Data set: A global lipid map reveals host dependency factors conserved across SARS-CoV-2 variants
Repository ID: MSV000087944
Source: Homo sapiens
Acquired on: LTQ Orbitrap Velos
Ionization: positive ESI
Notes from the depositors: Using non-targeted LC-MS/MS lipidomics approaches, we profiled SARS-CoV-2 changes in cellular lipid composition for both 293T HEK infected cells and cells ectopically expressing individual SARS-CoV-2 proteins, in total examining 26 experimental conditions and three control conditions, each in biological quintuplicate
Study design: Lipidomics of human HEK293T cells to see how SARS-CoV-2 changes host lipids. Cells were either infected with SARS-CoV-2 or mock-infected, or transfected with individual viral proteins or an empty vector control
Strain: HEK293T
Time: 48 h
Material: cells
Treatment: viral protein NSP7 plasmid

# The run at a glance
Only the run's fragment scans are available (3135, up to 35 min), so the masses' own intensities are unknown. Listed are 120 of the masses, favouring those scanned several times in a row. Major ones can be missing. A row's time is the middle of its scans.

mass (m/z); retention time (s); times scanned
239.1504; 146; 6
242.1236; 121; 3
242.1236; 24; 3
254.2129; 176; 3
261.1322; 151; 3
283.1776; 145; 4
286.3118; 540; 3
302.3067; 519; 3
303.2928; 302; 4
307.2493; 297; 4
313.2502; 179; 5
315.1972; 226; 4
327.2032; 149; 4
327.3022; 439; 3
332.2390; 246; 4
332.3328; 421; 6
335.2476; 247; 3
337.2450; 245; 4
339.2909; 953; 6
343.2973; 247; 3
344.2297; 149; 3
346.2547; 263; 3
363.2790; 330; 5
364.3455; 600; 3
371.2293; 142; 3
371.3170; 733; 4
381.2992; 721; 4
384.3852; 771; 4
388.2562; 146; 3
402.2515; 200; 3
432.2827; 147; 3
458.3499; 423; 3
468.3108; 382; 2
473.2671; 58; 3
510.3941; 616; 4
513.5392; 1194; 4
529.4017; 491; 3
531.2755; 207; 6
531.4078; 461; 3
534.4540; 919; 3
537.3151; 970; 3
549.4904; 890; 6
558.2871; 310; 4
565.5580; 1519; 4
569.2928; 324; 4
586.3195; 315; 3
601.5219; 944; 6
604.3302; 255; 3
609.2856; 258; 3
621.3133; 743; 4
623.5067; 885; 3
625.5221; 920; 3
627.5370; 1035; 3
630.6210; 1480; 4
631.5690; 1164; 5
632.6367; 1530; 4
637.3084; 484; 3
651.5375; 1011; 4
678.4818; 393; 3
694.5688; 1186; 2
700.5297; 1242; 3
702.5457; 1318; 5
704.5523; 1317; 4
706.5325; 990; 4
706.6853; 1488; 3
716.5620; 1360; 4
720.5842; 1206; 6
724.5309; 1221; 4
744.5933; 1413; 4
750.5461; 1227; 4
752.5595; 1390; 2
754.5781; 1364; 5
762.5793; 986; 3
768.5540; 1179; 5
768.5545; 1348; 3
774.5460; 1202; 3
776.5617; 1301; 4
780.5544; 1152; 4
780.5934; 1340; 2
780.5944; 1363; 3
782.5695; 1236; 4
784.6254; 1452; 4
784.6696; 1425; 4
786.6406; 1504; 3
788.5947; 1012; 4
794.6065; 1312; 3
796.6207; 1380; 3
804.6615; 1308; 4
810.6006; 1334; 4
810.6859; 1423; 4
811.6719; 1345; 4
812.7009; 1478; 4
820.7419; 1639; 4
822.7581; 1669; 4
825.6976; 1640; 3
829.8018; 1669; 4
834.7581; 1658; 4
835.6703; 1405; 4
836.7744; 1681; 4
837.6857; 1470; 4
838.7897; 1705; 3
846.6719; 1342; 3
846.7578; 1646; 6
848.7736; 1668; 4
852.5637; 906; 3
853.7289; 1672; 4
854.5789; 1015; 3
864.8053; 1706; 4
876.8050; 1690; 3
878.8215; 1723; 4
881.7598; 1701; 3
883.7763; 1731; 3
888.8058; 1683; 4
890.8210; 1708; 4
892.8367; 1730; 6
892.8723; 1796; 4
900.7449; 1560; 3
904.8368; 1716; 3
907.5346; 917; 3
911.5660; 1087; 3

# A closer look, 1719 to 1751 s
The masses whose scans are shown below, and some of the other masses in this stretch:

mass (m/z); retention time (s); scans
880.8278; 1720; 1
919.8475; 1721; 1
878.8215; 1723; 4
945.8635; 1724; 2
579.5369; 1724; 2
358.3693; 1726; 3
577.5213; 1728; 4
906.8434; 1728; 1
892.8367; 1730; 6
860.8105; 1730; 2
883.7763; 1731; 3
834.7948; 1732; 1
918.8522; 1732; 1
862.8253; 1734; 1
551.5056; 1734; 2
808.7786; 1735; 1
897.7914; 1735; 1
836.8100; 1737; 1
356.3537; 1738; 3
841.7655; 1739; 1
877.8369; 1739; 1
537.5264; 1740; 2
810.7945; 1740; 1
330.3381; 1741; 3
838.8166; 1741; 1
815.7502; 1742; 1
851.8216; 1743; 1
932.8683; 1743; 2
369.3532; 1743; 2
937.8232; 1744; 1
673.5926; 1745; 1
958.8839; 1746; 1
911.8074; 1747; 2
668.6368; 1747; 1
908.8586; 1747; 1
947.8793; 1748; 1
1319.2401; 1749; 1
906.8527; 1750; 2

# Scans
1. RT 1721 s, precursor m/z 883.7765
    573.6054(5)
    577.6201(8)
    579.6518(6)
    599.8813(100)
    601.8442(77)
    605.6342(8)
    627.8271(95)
Composition C55H104NaO6+; not identified further. A better scan would help confirm this. Some main peaks are unassigned, so the spectrum may be mixed.

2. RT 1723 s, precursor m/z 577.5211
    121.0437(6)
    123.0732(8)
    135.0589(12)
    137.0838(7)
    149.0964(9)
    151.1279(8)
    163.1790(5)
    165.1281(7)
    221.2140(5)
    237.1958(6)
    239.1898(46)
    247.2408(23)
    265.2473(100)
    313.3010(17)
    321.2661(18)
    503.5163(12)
Best ion formula, uncertain: C37H69O4+. A better scan would help confirm this. Some main peaks are unassigned, so the spectrum may be mixed.

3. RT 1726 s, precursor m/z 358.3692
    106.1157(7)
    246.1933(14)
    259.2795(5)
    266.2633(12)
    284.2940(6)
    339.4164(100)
Best ion formula, uncertain: C22H48NO2+.

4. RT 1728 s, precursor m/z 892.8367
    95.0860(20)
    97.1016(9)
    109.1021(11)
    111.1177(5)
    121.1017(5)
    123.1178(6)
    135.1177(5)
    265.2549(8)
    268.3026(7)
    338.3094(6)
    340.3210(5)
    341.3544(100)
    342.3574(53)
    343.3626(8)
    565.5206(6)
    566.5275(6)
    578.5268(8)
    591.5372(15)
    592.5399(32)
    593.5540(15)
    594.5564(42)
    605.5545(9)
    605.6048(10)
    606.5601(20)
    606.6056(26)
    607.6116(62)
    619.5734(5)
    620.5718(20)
Composition C56H110NO6+; not identified further.

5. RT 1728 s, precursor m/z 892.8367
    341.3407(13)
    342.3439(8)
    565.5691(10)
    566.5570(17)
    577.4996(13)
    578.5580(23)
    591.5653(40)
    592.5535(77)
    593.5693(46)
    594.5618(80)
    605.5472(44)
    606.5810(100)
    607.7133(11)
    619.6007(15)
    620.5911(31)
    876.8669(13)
Best ion formula, uncertain: C56H110NO6+.

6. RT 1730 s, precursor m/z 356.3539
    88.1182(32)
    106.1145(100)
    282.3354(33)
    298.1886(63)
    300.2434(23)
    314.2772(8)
Composition C22H46NO2+; not identified further. Some main peaks are unassigned, so the spectrum may be mixed.

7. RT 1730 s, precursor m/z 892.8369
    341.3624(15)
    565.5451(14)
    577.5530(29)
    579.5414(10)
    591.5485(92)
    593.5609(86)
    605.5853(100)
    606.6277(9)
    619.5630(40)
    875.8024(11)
Composition C56H110NO6+; not identified further.

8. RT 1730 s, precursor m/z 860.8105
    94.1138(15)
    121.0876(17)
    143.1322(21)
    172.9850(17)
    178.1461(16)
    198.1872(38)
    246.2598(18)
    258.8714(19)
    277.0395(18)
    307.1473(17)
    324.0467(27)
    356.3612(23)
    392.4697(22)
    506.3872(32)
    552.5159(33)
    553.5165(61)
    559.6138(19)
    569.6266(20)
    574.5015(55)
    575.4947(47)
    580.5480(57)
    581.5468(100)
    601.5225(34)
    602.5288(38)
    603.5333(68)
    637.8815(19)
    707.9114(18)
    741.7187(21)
Best ion formula, uncertain: C55H106NO5+.

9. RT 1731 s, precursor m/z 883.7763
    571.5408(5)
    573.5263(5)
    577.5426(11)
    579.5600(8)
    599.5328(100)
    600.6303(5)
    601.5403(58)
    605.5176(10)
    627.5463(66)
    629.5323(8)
Composition C55H104NaO6+; not identified further. A better scan would help confirm this.

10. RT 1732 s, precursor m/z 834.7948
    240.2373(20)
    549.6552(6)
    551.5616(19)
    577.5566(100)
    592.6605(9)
Best ion formula, uncertain: C53H104NO5+. A better scan would help confirm this. Estimated probability 0.89.
Peak assignments: 577.5566 = C38H73O3+

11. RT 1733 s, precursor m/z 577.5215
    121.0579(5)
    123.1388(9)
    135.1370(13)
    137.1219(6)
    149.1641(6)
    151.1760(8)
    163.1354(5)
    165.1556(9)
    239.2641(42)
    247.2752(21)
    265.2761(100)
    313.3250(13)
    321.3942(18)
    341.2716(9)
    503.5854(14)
Best ion formula, uncertain: C37H69O4+. A better scan would help confirm this. Some main peaks are unassigned, so the spectrum may be mixed.

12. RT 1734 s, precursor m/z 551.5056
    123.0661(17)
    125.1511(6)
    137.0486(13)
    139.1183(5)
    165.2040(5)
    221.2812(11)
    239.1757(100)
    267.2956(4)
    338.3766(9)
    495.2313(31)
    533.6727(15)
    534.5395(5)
Best ion formula, uncertain: C35H67O4+.

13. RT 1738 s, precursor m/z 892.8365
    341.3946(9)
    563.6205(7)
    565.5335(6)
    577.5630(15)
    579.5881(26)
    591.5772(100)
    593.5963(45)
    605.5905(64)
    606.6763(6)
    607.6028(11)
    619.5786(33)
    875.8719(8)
Best ion formula, uncertain: C56H110NO6+. A better scan would help confirm this.

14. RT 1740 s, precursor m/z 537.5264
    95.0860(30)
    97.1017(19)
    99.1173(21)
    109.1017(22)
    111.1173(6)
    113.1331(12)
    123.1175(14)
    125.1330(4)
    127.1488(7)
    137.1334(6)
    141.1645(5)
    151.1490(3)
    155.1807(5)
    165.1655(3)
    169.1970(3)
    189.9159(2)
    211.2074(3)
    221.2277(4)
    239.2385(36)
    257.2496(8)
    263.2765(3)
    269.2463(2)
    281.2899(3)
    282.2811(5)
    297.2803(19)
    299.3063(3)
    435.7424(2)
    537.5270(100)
Tentative formulas, best first: C35H69O3+ 0.85. Top candidate: [M+H]+ of C35H68O3. If C35H69O3+: assigned product ions: 297.2803 C19H37O2+, 257.2496 C16H33O2+, 239.2385 C16H31O+, 221.2277 C16H29+, 211.2074 C14H27O+, 165.1655 C12H21+, 155.1807 C11H23+, 151.1490 C11H19+, 141.1645 C10H21+, 137.1334 C10H17+, 127.1488 C9H19+, 125.1330 C9H17+, 123.1175 C9H15+, 113.1331 C8H17+, 111.1173 C8H15+, 109.1017 C8H13+, 99.1173 C7H15+, 97.1017 C7H13+, 95.0860 C7H11+.

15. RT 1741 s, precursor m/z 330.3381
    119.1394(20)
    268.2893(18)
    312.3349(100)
Best ion formula, uncertain: C20H44NO2+. Some main peaks are unassigned, so the spectrum may be mixed.

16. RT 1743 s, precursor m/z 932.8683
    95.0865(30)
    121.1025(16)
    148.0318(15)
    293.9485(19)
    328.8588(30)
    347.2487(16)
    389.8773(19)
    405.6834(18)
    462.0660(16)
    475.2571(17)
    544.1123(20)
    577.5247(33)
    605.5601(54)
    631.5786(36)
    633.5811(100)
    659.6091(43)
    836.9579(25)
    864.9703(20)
Composition C59H114NO6+; not identified further.

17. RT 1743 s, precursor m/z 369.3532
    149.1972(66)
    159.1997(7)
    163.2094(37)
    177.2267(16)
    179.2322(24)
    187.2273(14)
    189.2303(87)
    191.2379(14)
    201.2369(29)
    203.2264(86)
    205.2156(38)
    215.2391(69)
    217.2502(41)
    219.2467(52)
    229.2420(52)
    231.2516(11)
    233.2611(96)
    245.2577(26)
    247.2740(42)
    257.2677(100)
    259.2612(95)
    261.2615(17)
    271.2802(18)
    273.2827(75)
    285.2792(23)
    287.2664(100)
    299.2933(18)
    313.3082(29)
Composition C27H45+; not identified further. A better scan would help confirm this. Some main peaks are unassigned, so the spectrum may be mixed.

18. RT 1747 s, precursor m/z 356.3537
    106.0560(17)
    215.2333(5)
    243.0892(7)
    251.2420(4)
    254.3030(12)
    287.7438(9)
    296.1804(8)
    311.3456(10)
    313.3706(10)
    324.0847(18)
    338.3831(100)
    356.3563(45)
Best ion formula, uncertain: C22H46NO2+. Some main peaks are unassigned, so the spectrum may be mixed.

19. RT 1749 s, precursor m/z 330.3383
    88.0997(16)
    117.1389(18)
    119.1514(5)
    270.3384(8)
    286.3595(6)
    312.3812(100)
Best ion formula, uncertain: C20H44NO2+. Some main peaks are unassigned, so the spectrum may be mixed.

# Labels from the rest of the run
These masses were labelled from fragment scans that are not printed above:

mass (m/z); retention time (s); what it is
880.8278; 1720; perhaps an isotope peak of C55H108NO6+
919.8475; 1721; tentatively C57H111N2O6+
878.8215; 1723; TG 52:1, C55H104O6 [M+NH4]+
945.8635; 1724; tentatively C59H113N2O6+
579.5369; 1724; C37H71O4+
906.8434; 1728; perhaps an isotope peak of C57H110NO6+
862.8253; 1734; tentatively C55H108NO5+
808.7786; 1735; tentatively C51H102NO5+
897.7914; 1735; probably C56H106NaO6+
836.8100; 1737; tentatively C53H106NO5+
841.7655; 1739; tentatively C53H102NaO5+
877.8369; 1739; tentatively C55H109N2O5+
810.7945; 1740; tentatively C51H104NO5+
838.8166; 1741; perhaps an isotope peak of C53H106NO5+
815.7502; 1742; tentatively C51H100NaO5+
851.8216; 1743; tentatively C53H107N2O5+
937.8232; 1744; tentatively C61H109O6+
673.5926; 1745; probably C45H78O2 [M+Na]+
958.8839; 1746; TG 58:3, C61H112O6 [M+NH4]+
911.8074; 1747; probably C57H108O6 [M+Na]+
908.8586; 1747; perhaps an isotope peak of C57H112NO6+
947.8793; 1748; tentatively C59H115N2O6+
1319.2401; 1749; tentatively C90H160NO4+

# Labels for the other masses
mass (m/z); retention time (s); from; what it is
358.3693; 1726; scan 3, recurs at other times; tentatively C22H48NO2+ (perhaps background, or a peak's tail)
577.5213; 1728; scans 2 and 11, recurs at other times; tentatively C37H69O4+ (the spectrum may be mixed) (perhaps background, or a peak's tail)
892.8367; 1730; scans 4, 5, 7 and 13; probably C56H110NO6+
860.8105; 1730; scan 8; tentatively C55H106NO5+
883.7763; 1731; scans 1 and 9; probably C55H104NaO6+ (the spectrum may be mixed)
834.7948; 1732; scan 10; tentatively C53H104NO5+
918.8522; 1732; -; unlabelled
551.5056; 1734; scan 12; tentatively C35H67O4+
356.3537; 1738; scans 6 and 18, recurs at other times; probably C22H46NO2+ (the spectrum may be mixed) (perhaps background, or a peak's tail)
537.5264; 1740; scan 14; unlabelled
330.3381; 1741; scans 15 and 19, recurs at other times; tentatively C20H44NO2+ (the spectrum may be mixed) (perhaps background, or a peak's tail)
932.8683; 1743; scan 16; probably C59H114NO6+
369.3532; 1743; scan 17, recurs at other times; probably C27H45+ (the spectrum may be mixed) (perhaps background, or a peak's tail)
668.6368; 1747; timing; probably [M+NH4]+ of the molecule that gives 673.5926 (C45H78O2)
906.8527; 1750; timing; probably [M+NH4]+ of the molecule that gives 911.8074 (C57H108O6)

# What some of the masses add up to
- At 1745 s, 2 masses probably come from one molecule, C45H78O2: 673.5926 [M+Na]+ and 668.6368 [M+NH4]+.
- At 1747 s, 2 masses probably come from one molecule, C57H108O6: 911.8074 [M+Na]+ and 906.8527 [M+NH4]+.